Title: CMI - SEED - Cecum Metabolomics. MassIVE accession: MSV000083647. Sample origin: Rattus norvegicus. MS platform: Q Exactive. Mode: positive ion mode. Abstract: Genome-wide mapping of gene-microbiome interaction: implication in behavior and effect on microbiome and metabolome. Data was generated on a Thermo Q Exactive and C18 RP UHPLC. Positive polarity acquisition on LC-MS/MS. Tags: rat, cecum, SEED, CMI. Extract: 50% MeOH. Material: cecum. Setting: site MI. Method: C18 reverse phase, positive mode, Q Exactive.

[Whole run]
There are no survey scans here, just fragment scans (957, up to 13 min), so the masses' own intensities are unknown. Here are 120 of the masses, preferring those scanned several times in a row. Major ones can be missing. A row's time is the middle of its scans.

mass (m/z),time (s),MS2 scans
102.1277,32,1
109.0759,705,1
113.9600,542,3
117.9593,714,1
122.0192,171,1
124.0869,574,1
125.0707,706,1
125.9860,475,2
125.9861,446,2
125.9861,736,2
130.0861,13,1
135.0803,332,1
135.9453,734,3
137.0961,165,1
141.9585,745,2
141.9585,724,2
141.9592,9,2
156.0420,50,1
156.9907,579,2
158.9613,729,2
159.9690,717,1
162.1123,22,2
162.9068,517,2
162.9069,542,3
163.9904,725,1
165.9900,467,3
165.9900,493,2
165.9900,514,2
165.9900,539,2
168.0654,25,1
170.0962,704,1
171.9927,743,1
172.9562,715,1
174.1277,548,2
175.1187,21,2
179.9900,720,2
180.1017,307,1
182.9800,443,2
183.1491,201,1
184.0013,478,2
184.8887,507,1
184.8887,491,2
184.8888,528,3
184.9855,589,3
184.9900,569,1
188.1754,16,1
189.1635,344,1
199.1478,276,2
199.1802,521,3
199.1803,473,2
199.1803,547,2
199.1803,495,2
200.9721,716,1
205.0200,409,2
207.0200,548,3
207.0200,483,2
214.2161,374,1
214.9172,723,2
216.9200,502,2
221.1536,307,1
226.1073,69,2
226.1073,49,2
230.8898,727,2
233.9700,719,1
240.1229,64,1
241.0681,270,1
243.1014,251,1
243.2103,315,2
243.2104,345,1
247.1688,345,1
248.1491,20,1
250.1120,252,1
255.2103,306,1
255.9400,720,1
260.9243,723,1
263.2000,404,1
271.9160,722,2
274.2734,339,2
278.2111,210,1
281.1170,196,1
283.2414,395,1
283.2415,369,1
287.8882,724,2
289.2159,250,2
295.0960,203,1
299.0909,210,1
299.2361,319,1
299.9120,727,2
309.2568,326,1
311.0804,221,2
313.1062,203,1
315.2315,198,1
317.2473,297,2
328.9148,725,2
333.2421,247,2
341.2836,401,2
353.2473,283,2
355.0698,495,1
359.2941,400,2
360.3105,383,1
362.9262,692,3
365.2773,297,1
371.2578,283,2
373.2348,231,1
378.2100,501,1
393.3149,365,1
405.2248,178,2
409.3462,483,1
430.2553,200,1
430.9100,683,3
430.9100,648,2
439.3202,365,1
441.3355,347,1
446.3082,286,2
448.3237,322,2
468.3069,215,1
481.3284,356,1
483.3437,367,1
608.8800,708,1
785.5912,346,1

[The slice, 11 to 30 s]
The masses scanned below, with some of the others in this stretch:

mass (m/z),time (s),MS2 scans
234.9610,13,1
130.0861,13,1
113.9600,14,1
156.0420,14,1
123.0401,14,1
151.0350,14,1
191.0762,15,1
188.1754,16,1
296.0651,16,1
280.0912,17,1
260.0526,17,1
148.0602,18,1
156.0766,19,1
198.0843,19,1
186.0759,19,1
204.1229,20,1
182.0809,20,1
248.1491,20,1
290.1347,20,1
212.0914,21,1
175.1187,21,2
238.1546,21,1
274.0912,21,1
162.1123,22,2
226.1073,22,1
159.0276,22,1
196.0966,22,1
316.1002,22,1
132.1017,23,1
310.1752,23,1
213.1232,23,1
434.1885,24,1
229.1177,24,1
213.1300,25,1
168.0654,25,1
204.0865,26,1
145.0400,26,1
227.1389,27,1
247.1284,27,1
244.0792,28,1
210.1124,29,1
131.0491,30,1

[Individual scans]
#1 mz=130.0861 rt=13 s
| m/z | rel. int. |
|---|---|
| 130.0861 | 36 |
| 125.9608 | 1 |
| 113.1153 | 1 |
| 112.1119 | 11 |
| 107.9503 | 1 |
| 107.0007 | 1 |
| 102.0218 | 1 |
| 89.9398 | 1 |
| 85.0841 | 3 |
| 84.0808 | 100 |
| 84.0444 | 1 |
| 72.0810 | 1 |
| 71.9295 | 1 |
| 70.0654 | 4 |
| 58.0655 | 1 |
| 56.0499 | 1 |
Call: Likely formula C6H11NO2 ([M+H]+, ion C6H12NO2+).
Assigned peaks:
- m/z 130.0861 C6H12NO2+ precursor
- m/z 84.0808 C5H10N+ (loss of CH2O2)
- m/z 70.0654 C4H8N+ (loss of C2H4O2)
Possible structures for C6H11NO2 [M+H]+ (probability):
- Pipecolic acid, O=C(O)C1CCCCN1 (35%)
- N-Methyl-L-proline, CN1CCCC1C(=O)O (4%)
- something else (61%)

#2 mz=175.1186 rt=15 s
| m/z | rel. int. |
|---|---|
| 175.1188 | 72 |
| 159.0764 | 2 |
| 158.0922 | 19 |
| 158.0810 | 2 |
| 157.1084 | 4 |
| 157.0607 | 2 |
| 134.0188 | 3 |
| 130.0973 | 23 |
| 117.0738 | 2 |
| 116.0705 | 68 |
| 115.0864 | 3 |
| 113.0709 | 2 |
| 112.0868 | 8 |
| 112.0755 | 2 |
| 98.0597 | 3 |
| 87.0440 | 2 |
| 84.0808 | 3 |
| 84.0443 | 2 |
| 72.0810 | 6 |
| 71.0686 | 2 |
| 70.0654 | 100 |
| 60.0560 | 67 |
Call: Arginine, C6H14N4O2, [M+H]+, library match (level 2). SMILES N=C(N)NCCCC(N)C(=O)O.
Assigned peaks:
- m/z 175.1188 C6H15N4O2+ precursor
- m/z 158.0922 C6H12N3O2+ (loss of NH3)
- m/z 157.1084 C6H13N4O+ (loss of H2O)
- m/z 130.0973 C5H12N3O+ (loss of CH3NO)
- m/z 116.0705 C5H10NO2+ (piece *CCCC(N)C(=O)O)
- m/z 115.0864 C5H11N2O+ (loss of CH4N2O)
- m/z 113.0709 C5H9N2O+ (loss of CH6N2O)
- m/z 112.0868 C5H10N3+ (loss of CH5NO2)
- m/z 98.0597 C5H8NO+ (loss of CH7N3O)
- m/z 72.0810 C4H10N+ (loss of C2H5N3O2)
- m/z 70.0654 C4H8N+ (loss of C2H7N3O2)

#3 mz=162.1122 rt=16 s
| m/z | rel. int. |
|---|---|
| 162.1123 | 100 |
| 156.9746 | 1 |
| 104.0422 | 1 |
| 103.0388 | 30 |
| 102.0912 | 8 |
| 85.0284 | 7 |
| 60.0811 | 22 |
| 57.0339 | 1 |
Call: The ion is C7H16NO3+.
Assigned peaks:
- m/z 162.1123 C7H16NO3+ precursor
- m/z 103.0388 C4H7O3+ (loss of C3H9N)
- m/z 102.0912 C5H12NO+ (loss of C2H4O2)
- m/z 85.0284 C4H5O2+
- m/z 60.0811 C3H10N+ (loss of C4H6O3)

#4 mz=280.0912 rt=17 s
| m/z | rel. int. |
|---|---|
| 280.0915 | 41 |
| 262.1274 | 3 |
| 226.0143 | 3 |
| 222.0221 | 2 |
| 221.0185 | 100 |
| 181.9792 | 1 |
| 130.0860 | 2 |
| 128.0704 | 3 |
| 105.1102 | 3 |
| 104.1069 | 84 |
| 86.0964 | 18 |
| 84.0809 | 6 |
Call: C8H20NO6P, seen as [M+Na]+; assigned to Glycero-3-phosphocholine, C[N+](C)(C)CCOP(=O)([O-])OCC(O)CO.
Assigned peaks:
- m/z 280.0915 C8H20NNaO6P+ precursor
- m/z 221.0185 C5H11NaO6P+ (piece *CCOP(=O)([O-])OCC(O)CO)
- m/z 104.1069 C5H14NO+ choline
- m/z 86.0964 C5H12N+ (loss of C3H8NaO6P)
- m/z 84.0809 C5H10N+
Possible structures for C8H20NO6P [M+Na]+ (probability):
- Glycero-3-phosphocholine, C[N+](C)(C)CCOP(=O)([O-])OCC(O)CO (98%)
- something else (2%)

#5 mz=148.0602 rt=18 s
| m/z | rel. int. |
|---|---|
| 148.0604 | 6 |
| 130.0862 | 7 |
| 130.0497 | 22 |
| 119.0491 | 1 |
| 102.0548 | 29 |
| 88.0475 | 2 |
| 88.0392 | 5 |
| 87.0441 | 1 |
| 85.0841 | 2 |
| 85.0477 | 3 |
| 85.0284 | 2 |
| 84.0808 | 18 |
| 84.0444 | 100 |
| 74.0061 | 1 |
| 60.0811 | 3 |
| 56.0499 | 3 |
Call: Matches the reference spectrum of glutamic acid. Formula C5H9NO4, ion [M+H]+, structure NC(CCC(=O)O)C(=O)O.
Assigned peaks:
- m/z 148.0604 C5H10NO4+ precursor
- m/z 130.0497 C5H8NO3+ (loss of H2O)
- m/z 102.0548 C4H8NO2+ (loss of CH2O2)
- m/z 85.0284 C4H5O2+ (loss of CH5NO2)
- m/z 84.0444 C4H6NO+ (loss of CH2O2 + H2O)
- m/z 56.0499 C3H6N+ (loss of C2H4O4)

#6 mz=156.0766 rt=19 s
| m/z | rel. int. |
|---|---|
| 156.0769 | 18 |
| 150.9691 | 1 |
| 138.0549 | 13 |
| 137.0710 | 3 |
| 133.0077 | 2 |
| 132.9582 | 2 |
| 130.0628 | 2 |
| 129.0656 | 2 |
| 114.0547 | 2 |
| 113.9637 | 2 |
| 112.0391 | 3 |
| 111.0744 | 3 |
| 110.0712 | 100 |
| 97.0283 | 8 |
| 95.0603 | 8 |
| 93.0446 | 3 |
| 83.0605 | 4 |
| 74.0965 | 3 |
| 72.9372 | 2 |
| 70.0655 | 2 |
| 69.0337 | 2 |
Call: The ion is C6H10N3O2+. Class: Carboxylic acids and derivatives. May be an in-source fragment.
Assigned peaks:
- m/z 156.0769 C6H10N3O2+ precursor
- m/z 110.0712 C5H8N3+ (loss of CH2O2)
- m/z 97.0283 C5H5O2+ (loss of CH5N3)
- m/z 95.0603 C5H7N2+ (loss of CH3NO2)

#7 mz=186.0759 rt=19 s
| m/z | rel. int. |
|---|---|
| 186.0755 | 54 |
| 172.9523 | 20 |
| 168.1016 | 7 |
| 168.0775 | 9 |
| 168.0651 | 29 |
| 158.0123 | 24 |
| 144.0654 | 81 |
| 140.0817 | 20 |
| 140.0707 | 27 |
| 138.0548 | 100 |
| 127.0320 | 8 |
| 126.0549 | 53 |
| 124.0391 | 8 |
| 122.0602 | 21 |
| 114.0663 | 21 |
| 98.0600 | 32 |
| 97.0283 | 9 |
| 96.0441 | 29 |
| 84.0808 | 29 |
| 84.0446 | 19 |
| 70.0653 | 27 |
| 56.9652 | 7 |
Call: The ion is C8H12NO4+.
Assigned peaks:
- m/z 186.0755 C8H12NO4+ precursor
- m/z 168.0651 C8H10NO3+ (loss of H2O)
- m/z 144.0654 C6H10NO3+ (loss of C2H2O)
- m/z 140.0707 C7H10NO2+ (loss of CH2O2)
- m/z 138.0548 C7H8NO2+ (loss of CH4O2)
- m/z 126.0549 C6H8NO2+ (loss of C2H4O2)
- m/z 124.0391 C6H6NO2+ (loss of C2H6O2)
- m/z 122.0602 C7H8NO+ (loss of CH2O2 + H2O)
- m/z 98.0600 C5H8NO+ (loss of C3H4O3)
- m/z 97.0283 C5H5O2+ (loss of C3H7NO2)
- m/z 96.0441 C5H6NO+ (loss of C3H6O3)
- m/z 84.0808 C5H10N+ (loss of C3H2O4)
- m/z 84.0446 C4H6NO+ (loss of C4H6O3)
- m/z 70.0653 C4H8N+ (loss of C4H4O4)

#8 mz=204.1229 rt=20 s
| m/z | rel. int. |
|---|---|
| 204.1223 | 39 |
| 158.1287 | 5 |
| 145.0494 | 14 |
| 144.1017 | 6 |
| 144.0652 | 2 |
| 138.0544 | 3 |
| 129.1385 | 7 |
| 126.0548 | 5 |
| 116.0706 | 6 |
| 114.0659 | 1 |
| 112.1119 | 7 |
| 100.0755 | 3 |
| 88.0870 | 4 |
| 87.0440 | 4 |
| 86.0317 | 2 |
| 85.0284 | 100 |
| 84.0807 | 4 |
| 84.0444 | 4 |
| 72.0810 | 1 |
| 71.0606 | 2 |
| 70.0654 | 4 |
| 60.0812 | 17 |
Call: The ion is C9H18NO4+.
Assigned peaks:
- m/z 204.1223 C9H18NO4+ precursor
- m/z 145.0494 C6H9O4+ (loss of C3H9N)
- m/z 144.1017 C7H14NO2+ (loss of C2H4O2)
- m/z 126.0548 C6H8NO2+
- m/z 116.0706 C5H10NO2+ (loss of C4H8O2)
- m/z 112.1119 C7H14N+ (loss of C2H4O4)
- m/z 85.0284 C4H5O2+ (loss of C5H13NO2)
- m/z 84.0807 C5H10N+ (loss of C4H8O4)
- m/z 84.0444 C4H6NO+ (loss of C5H12O3)
- m/z 70.0654 C4H8N+ (loss of C5H10O4)
- m/z 60.0812 C3H10N+ (loss of C6H8O4)

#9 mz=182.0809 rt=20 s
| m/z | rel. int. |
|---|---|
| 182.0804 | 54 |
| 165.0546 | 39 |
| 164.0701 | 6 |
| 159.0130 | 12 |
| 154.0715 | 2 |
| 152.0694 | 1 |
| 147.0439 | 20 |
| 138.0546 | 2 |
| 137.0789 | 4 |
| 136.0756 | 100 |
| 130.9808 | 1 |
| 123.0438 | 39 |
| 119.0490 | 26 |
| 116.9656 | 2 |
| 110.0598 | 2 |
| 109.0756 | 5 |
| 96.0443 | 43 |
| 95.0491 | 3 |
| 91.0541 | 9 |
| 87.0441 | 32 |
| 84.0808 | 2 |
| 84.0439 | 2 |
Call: C9H11NO3, [M+H]+: Tyrosine or an isomer (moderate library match). NC(Cc1ccc(O)cc1)C(=O)O.
Assigned peaks:
- m/z 182.0804 C9H12NO3+ precursor
- m/z 165.0546 C9H9O3+ (loss of NH3)
- m/z 147.0439 C9H7O2+ (loss of H2O + NH3)
- m/z 136.0756 C8H10NO+ (loss of CH2O2)
- m/z 123.0438 C7H7O2+ (loss of C2H5NO)
- m/z 119.0490 C8H7O+ (loss of CH5NO2)
- m/z 95.0491 C6H7O+ (loss of C3H5NO2)
- m/z 91.0541 C7H7+ (loss of C2H5NO3)

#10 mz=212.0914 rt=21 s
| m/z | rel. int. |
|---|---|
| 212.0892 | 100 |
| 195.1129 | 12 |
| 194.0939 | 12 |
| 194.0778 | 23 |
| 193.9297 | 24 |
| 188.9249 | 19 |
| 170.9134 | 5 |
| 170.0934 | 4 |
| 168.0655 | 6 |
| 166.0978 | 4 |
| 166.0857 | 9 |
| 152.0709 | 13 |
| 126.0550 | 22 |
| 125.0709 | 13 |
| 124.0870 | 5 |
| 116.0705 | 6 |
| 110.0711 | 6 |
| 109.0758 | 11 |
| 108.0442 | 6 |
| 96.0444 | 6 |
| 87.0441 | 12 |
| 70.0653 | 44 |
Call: Precursor loses CH2O2 to 166.0857, C2H4O2 to 152.0709. Small ions: 168.0655 C8H10NO3+, 166.0978 C8H12N3O+, 152.0709 C8H10NO2+, 126.0550 C6H8NO2+, 116.0705 C5H10NO2+, 110.0711 C5H8N3+, 109.0758 C6H9N2+, 108.0442 C6H6NO+, 96.0444 C5H6NO+, 87.0441 C4H7O2+, 70.0653 C4H8N+. Possible markers: 70.0653 (proline immonium).

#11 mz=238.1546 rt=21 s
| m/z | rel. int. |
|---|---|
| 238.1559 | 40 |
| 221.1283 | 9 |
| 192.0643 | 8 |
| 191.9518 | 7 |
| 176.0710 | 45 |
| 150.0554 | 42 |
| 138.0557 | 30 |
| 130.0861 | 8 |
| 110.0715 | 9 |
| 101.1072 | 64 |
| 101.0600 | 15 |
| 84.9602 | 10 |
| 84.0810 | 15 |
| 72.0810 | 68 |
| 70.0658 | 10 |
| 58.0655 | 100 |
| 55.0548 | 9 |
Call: The ion is C12H20N3O2+.
Assigned peaks:
- m/z 238.1559 C12H20N3O2+ precursor
- m/z 221.1283 C12H17N2O2+ (loss of NH3)
- m/z 150.0554 C8H8NO2+ (loss of C4H12N2)
- m/z 138.0557 C7H8NO2+ (loss of C5H12N2)
- m/z 130.0861 C6H12NO2+ (loss of C6H8N2)
- m/z 110.0715 C5H8N3+ (loss of C7H12O2)
- m/z 101.1072 C5H13N2+ (loss of C7H7NO2)
- m/z 101.0600 C5H9O2+ (loss of C7H11N3)
- m/z 84.0810 C5H10N+ (loss of C7H10N2O2)
- m/z 72.0810 C4H10N+ (loss of C8H10N2O2)
- m/z 70.0658 C4H8N+ (loss of C8H12N2O2)
- m/z 58.0655 C3H8N+ (loss of C9H12N2O2)
- m/z 55.0548 C4H7+ (loss of C8H13N3O2)

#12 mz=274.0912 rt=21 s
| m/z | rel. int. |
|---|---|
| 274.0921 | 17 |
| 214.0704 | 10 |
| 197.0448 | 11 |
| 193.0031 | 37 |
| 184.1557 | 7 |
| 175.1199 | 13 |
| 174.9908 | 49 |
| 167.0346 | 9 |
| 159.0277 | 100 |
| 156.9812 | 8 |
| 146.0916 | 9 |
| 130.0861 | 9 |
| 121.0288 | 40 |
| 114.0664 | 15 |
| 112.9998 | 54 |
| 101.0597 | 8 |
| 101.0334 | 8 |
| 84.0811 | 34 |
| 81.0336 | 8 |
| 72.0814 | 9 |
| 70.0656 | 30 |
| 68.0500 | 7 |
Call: Tentatively N-acetylneuraminate, CC(=O)NC1C(O)CC(O)(C(=O)O)OC1C(O)C(O)CO or a related isomer (C11H19NO9, [M+H-2H2O]+). This scan alone may not settle the call.
Assigned peaks:
- m/z 274.0921 C11H16NO7+ precursor
- m/z 214.0704 C9H12NO5+ (loss of C2H4O2)
- m/z 197.0448 C9H9O5+ (loss of C2H7NO2)
- m/z 167.0346 C8H7O4+ (loss of C3H9NO3)
- m/z 159.0277 C6H7O5+ (loss of C5H9NO2)
- m/z 130.0861 C6H12NO2+ (loss of C5H4O5)
- m/z 121.0288 C7H5O2+ (loss of C4H11NO5)
- m/z 101.0597 C5H9O2+ (loss of C6H7NO5)
- m/z 84.0811 C5H10N+ (loss of C6H6O7)
- m/z 81.0336 C5H5O+ (loss of C6H11NO6)
- m/z 72.0814 C4H10N+
- m/z 70.0656 C4H8N+
- m/z 68.0500 C4H6N+
Possible structures (probability):
- N-acetylneuraminate, CC(=O)NC1C(O)CC(O)(C(=O)O)OC1C(O)C(O)CO as [M+H-2H2O]+ (41%)
- 5-N-Acetyl-2-deoxy-2,3-didehydro-neuraminic acid, CC(=O)NC1C(O)C=C(C(=O)O)OC1C(O)C(O)CO as [M+H-H2O]+ (17%)
- N-acetyl-2,7-anhydro-alpha-neuraminic acid, CC(=O)NC1C(O)CC2(C(=O)O)OC(C(O)CO)C1O2 as [M+H-H2O]+ (3%)
- Aceneuramic acid, CC(=O)NC(C(O)CC(=O)C(=O)O)C(O)C(O)C(O)CO as [M+H-2H2O]+ (3%)
- CC(=O)NC1C2CC(O)(OC1C(O)C(O)CO)C(=O)O2 as [M+H-H2O]+ (3%)
- something else (33%)

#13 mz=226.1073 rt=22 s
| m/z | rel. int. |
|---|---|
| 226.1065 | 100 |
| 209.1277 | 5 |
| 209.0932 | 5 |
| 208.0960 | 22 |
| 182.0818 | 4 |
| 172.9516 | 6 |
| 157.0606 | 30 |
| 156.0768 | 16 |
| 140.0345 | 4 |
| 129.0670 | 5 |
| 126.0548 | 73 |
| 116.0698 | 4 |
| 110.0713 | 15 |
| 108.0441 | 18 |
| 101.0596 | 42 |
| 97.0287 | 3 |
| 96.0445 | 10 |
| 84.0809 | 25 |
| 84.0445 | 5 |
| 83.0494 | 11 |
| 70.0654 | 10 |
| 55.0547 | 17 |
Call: Likely formula C11H15NO4 ([M+H]+, ion C11H16NO4+).
Assigned peaks:
- m/z 226.1065 C11H16NO4+ precursor
- m/z 208.0960 C11H14NO3+ (loss of H2O)
- m/z 182.0818 C9H12NO3+ (loss of C2H4O)
- m/z 140.0345 C6H6NO3+ (loss of C5H10O)
- m/z 126.0548 C6H8NO2+ (loss of C5H8O2)
- m/z 116.0698 C5H10NO2+ (loss of C6H6O2)
- m/z 108.0441 C6H6NO+ (loss of C5H10O3)
- m/z 101.0596 C5H9O2+ (loss of C6H7NO2)
- m/z 97.0287 C5H5O2+ (loss of C6H11NO2)
- m/z 96.0445 C5H6NO+ (loss of C6H10O3)
- m/z 84.0809 C5H10N+ (loss of C6H6O4)
- m/z 84.0445 C4H6NO+ (loss of C7H10O3)
- m/z 83.0494 C5H7O+ (loss of C6H9NO3)
- m/z 70.0654 C4H8N+ (loss of C7H8O4)
- m/z 55.0547 C4H7+ (loss of C7H9NO4)

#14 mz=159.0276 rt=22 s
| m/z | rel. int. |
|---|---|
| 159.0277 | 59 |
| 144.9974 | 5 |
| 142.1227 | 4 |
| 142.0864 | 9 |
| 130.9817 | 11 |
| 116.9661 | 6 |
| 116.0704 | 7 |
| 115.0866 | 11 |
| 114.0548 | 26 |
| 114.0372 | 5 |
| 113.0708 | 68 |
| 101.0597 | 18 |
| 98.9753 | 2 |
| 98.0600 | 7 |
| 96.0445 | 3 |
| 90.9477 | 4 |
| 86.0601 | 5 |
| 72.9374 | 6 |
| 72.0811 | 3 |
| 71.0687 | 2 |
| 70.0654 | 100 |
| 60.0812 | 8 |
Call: Ion formula probably C5H4N4NaO+. May be an in-source fragment. Much of the strong signal is not assigned to this ion.

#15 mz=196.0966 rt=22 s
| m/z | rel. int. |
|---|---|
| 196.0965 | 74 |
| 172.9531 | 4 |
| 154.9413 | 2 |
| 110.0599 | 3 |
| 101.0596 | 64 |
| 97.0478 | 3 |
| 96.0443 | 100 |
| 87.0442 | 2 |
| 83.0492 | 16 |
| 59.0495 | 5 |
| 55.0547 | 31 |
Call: The ion is C10H14NO3+.
Assigned peaks:
- m/z 196.0965 C10H14NO3+ precursor
- m/z 101.0596 C5H9O2+ (loss of C5H5NO)
- m/z 96.0443 C5H6NO+ (loss of C5H8O2)
- m/z 83.0492 C5H7O+ (loss of C5H7NO2)
- m/z 59.0495 C3H7O+ (loss of C7H7NO2)
- m/z 55.0547 C4H7+ (loss of C6H7NO3)
Possible structures for C10H13NO3 [M+H]+ (probability):
- 5-(4-oxo-1-pyridinyl)pentanoic acid, O=C(O)CCCCn1ccc(=O)cc1 (14%)
- O=C([O-])CCCC[n+]1cccc(O)c1 (in silico) (3%)
- something else (83%)

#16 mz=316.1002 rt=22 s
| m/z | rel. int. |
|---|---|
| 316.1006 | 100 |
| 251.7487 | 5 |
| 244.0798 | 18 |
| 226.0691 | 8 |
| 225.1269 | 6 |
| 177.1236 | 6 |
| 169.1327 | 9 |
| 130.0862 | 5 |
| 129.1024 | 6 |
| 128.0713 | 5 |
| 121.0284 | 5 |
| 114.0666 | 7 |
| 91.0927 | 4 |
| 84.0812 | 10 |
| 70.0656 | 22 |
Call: Likely N-Acetylmuramic Acid, CC(=O)NC1C(O)OC(CO)C(O)C1OC(C)C(=O)O (C11H19NO8, [M+Na]+).
Assigned peaks:
- m/z 316.1006 C11H19NNaO8+ precursor
- m/z 244.0798 C8H15NNaO6+ (loss of C3H4O2)
- m/z 226.0691 C8H13NNaO5+ (loss of C3H6O3)
- m/z 130.0862 C6H12NO2+ (loss of C5H7NaO6)
- m/z 128.0713 C6H10NO2+ (loss of C5H9NaO6)
- m/z 121.0284 C7H5O2+
- m/z 84.0812 C5H10N+
- m/z 70.0656 C4H8N+
Possible structures for C11H19NO8 [M+Na]+ (probability):
- N-Acetylmuramic Acid, CC(=O)NC1C(O)OC(CO)C(O)C1OC(C)C(=O)O (85%)
- something else (15%)

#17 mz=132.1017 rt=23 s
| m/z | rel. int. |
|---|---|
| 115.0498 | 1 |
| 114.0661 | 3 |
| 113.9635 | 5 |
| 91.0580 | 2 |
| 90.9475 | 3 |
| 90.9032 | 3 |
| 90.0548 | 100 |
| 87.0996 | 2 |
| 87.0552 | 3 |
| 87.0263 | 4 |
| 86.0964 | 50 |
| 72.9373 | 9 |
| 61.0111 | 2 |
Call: Likely formula C6H13NO2 ([M+H]+, ion C6H14NO2+). Class: Carboxylic acids and derivatives.
Assigned peaks:
- m/z 90.0548 C3H8NO2+ (loss of C3H6)
- m/z 86.0964 C5H12N+ (loss of CH2O2)
Possible structures for C6H13NO2 [M+H]+ (probability):
- 2-(propan-2-ylamino)propanoic acid, CC(C)NC(C)C(=O)O (26%)
- Leucine, CC(C)CC(N)C(=O)O (7%)
- something else (67%)

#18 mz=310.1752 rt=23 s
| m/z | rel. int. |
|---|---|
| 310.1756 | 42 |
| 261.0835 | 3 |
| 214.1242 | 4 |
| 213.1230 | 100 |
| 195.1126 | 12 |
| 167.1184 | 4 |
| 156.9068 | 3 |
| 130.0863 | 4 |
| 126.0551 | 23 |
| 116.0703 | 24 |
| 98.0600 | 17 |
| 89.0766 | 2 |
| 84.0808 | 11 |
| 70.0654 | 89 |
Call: Likely Pro-Pro-Pro, O=C(O)C1CCCN1C(=O)C1CCCN1C(=O)C1CCCN1 or a close isomer (C15H23N3O4, [M+H]+). Class: Polypeptides.
Assigned peaks:
- m/z 310.1756 C15H24N3O4+ precursor
- m/z 213.1230 C10H17N2O3+ (loss of C5H7NO)
- m/z 195.1126 C10H15N2O2+ (loss of C5H9NO2)
- m/z 130.0863 C6H12NO2+ (loss of C9H12N2O2)
- m/z 126.0551 C6H8NO2+ (loss of C9H16N2O2)
- m/z 116.0703 C5H10NO2+ (loss of C10H14N2O2)
- m/z 98.0600 C5H8NO+
- m/z 84.0808 C5H10N+
- m/z 70.0654 C4H8N+

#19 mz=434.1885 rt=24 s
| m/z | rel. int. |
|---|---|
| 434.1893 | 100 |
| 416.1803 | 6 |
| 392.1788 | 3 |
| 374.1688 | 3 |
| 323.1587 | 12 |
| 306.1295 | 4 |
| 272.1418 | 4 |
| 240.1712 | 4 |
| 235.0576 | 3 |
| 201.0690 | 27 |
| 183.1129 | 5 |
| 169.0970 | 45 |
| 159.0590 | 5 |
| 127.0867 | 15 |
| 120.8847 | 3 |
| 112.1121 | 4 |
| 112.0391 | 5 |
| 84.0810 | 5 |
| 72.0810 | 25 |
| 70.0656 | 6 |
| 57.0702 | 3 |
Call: Likely formula C17H31N5O4S2 ([M+H]+, ion C17H32N5O4S2+).
Assigned peaks:
- m/z 434.1893 C17H32N5O4S2+ precursor
- m/z 392.1788 C15H30N5O3S2+ (loss of C2H2O)
- m/z 306.1295 C12H24N3O2S2+ (loss of C5H8N2O2)
- m/z 272.1418 C12H22N3O2S+ (loss of C5H10N2O2S)
- m/z 240.1712 C12H22N3O2+ (loss of C5H10N2O2S2)
- m/z 183.1129 C9H15N2O2+
- m/z 169.0970 C8H13N2O2+
- m/z 159.0590 C6H11N2OS+
- m/z 127.0867 C6H11N2O+
- m/z 112.1121 C7H14N+
- m/z 112.0391 C5H6NO2+
- m/z 84.0810 C5H10N+
- m/z 72.0810 C4H10N+
- m/z 70.0656 C4H8N+
- m/z 57.0702 C4H9+

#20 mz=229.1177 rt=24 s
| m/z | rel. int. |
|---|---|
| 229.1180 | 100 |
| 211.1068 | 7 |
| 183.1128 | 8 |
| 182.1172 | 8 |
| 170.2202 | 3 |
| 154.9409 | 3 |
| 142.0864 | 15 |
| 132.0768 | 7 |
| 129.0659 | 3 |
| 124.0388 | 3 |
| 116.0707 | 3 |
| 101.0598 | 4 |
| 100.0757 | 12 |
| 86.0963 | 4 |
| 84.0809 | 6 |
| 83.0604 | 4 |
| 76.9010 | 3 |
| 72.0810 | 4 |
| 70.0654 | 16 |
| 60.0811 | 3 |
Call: The ion is C10H17N2O4+.
Assigned peaks:
- m/z 229.1180 C10H17N2O4+ precursor
- m/z 211.1068 C10H15N2O3+ (loss of H2O)
- m/z 183.1128 C9H15N2O2+ (loss of CH2O2)
- m/z 142.0864 C7H12NO2+ (loss of C3H5NO2)
- m/z 129.0659 C5H9N2O2+ (loss of C5H8O2)
- m/z 124.0388 C6H6NO2+ (loss of C4H11NO2)
- m/z 116.0707 C5H10NO2+ (loss of C5H7NO2)
- m/z 101.0598 C5H9O2+ (loss of C5H8N2O2)
- m/z 100.0757 C5H10NO+ (loss of C5H7NO3)
- m/z 86.0963 C5H12N+ (loss of C5H5NO4)
- m/z 84.0809 C5H10N+ (loss of C5H7NO4)
- m/z 83.0604 C4H7N2+ (loss of C6H10O4)
- m/z 72.0810 C4H10N+ (loss of C6H7NO4)
- m/z 70.0654 C4H8N+ (loss of C6H9NO4)
- m/z 60.0811 C3H10N+ (loss of C7H7NO4)

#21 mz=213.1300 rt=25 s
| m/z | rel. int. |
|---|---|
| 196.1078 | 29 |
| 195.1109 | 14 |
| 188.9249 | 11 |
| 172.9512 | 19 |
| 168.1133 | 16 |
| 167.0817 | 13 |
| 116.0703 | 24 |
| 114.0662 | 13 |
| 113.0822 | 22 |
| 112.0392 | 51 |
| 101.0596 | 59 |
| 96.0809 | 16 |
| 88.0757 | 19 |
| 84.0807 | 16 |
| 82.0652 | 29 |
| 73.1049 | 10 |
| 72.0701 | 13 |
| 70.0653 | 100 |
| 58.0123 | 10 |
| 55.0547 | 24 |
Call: Small ions: 116.0703 C5H10NO2+.

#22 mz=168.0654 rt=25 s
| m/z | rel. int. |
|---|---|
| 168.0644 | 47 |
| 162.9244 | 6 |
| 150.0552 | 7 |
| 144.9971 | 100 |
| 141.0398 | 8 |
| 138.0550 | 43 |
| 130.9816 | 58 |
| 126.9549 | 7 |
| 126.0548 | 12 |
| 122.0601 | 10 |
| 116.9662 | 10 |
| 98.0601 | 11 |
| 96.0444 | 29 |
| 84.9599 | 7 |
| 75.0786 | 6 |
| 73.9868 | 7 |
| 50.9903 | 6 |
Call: Ion formula probably C8H10NO3+.

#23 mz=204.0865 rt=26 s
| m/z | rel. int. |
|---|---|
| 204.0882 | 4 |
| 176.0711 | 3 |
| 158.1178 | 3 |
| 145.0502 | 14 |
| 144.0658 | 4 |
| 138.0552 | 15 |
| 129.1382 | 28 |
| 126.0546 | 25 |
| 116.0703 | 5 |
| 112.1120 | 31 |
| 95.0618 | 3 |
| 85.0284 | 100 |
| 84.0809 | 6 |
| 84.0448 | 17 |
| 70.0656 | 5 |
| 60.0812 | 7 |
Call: The ion is C8H14NO5+.
Assigned peaks:
- m/z 204.0882 C8H14NO5+ precursor
- m/z 145.0502 C6H9O4+ (loss of C2H5NO)
- m/z 144.0658 C6H10NO3+ (loss of C2H4O2)
- m/z 138.0552 C7H8NO2+
- m/z 126.0546 C6H8NO2+ (loss of C2H6O3)
- m/z 116.0703 C5H10NO2+ (loss of C3H4O3)
- m/z 85.0284 C4H5O2+ (loss of C4H9NO3)
- m/z 84.0809 C5H10N+ (loss of C3H4O5)
- m/z 84.0448 C4H6NO+ (loss of C4H8O4)
- m/z 70.0656 C4H8N+ (loss of C4H6O5)
- m/z 60.0812 C3H10N+ (loss of C5H4O5)

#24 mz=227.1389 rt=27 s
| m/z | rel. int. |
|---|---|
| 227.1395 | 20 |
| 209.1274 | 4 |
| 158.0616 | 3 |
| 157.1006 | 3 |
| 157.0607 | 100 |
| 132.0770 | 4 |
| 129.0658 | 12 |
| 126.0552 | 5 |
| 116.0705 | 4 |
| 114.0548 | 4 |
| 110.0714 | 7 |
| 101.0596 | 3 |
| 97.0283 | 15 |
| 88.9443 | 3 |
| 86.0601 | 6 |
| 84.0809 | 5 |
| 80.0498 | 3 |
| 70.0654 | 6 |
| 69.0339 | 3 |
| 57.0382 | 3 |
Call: [M+H]+ of C11H18N2O3; best candidate, uncertain: pentobarbital, CCCC(C)C1(CC)C(=O)NC(=O)NC1=O.
Assigned peaks:
- m/z 227.1395 C11H19N2O3+ precursor
- m/z 209.1274 C11H17N2O2+ (loss of H2O)
- m/z 157.0607 C6H9N2O3+ (loss of C5H10)
- m/z 129.0658 C5H9N2O2+ (loss of C6H10O)
- m/z 126.0552 C6H8NO2+ (loss of C5H11NO)
- m/z 116.0705 C5H10NO2+ (loss of C6H9NO)
- m/z 114.0548 C5H8NO2+ (loss of C6H11NO)
- m/z 97.0283 C5H5O2+ (loss of C6H14N2O)
- m/z 86.0601 C4H8NO+ (loss of C7H11NO2)
- m/z 84.0809 C5H10N+ (loss of C6H9NO3)
- m/z 70.0654 C4H8N+ (loss of C7H11NO3)
Possible structures for C11H18N2O3 [M+H]+ (probability):
- pentobarbital, CCCC(C)C1(CC)C(=O)NC(=O)NC1=O (54%)
- 5-ethyl-5-pentan-3-yl-1,3-diazinane-2,4,6-trione, CCC(CC)C1(CC)C(=O)NC(=O)NC1=O (6%)
- Amobarbital, CCC1(CCC(C)C)C(=O)N=C(O)NC1=O (6%)
- 5-ethyl-1-pentan-2-yl-1,3-diazinane-2,4,6-trione, CCCC(C)N1C(=O)NC(=O)C(CC)C1=O (5%)
- something else (29%)

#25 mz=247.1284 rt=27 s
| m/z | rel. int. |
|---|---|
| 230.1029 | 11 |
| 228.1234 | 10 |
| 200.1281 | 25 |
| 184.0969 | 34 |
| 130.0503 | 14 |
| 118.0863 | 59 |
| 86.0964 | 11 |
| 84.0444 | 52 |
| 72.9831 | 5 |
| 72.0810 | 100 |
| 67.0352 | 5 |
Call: [M+H]+ of C10H18N2O5; best candidate, uncertain: gamma-glutamylvaline, CC(C)C(NC(=O)CCC(N)C(=O)O)C(=O)O. Class: Carboxylic acids and derivatives.
Assigned peaks:
- m/z 230.1029 C10H16NO5+ (loss of NH3)
- m/z 184.0969 C9H14NO3+ (loss of CH5NO2)
- m/z 130.0503 C5H8NO3+ (loss of C5H11NO2)
- m/z 118.0863 C5H12NO2+ (loss of C5H7NO3)
- m/z 86.0964 C5H12N+ (loss of C5H7NO5)
- m/z 84.0444 C4H6NO+ (loss of C6H13NO4)
- m/z 72.0810 C4H10N+ (loss of C6H9NO5)
Possible structures for C10H18N2O5 [M+H]+ (probability):
- gamma-glutamylvaline, CC(C)C(NC(=O)CCC(N)C(=O)O)C(=O)O (69%)
- 2-amino-5-[[(1S)-1-carboxybutyl]amino]-5-oxopentanoic acid, CCCC(NC(=O)CCC(N)C(=O)O)C(=O)O (4%)
- something else (27%)

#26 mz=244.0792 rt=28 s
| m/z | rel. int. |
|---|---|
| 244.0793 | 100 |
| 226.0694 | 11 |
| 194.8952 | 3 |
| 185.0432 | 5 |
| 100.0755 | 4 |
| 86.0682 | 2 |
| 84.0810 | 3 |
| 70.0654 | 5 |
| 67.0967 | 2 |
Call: Tentatively N-acetylglucosamine, CC(=O)NC1C(O)OC(CO)C(O)C1O or a related isomer (C8H15NO6, [M+Na]+). Class: Organooxygen compounds. This scan alone may not settle the call.
Assigned peaks:
- m/z 244.0793 C8H15NNaO6+ precursor
- m/z 226.0694 C8H13NNaO5+ (loss of H2O)
- m/z 100.0755 C5H10NO+ (loss of C3H5NaO5)
- m/z 84.0810 C5H10N+ (loss of C3H5NaO6)
- m/z 70.0654 C4H8N+ (loss of C4H7NaO6)
Possible structures for C8H15NO6 [M+Na]+ (probability):
- N-acetylglucosamine, CC(=O)NC1C(O)OC(CO)C(O)C1O (31%)
- N-Acetyl-D-Mannosamine, CC(=O)NC(C=O)C(O)C(O)C(O)CO (17%)
- something else (52%)

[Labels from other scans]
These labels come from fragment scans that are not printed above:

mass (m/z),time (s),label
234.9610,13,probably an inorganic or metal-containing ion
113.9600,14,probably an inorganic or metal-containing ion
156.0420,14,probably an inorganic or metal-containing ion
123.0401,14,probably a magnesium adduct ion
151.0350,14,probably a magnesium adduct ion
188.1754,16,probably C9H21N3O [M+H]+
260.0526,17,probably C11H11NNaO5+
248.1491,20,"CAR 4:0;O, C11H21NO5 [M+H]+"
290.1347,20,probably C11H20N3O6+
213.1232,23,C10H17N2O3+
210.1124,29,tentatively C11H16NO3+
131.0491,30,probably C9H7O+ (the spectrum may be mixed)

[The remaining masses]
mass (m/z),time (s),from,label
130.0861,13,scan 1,probably C6H11NO2 [M+H]+
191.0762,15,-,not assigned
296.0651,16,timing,probably [M+K]+ of the molecule that gives 280.0912 (Glycero-3-phosphocholine)
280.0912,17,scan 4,"Glycero-3-phosphocholine, C8H20NO6P [M+Na]+"
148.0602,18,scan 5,"putatively glutamic acid, C5H9NO4 [M+H]+"
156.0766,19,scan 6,C6H10N3O2+
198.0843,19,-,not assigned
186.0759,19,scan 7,C8H12NO4+
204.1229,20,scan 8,C9H18NO4+
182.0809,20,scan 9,"tentatively Tyrosine or an isomer, C9H11NO3 [M+H]+"
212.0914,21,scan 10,not assigned
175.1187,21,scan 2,"putatively Arginine, C6H14N4O2 [M+H]+"
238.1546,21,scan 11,C12H20N3O2+
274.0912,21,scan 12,"tentatively N-acetylneuraminate or an isomer, C11H19NO9 [M+H-2H2O]+"
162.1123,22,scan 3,C7H16NO3+
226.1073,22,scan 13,probably C11H15NO4 [M+H]+
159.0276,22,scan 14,tentatively C5H4N4NaO+ (the spectrum may be mixed)
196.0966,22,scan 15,C10H14NO3+
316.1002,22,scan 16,"likely N-Acetylmuramic Acid, C11H19NO8 [M+Na]+"
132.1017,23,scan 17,probably C6H13NO2 [M+H]+
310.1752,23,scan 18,"likely Pro-Pro-Pro or an isomer, C15H23N3O4 [M+H]+"
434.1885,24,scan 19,probably C17H31N5O4S2 [M+H]+
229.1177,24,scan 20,C10H17N2O4+
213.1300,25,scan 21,not assigned
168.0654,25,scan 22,tentatively C8H10NO3+
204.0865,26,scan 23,C8H14NO5+
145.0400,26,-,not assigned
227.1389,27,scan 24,"tentatively pentobarbital, C11H18N2O3 [M+H]+"
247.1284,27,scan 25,"tentatively gamma-glutamylvaline, C10H18N2O5 [M+H]+"
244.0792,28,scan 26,"tentatively N-acetylglucosamine or an isomer, C8H15NO6 [M+Na]+"

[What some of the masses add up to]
- At 17 s, 2 masses probably come from one molecule, Glycero-3-phosphocholine (C8H20NO6P): 280.0912 [M+Na]+ and 296.0651 [M+K]+.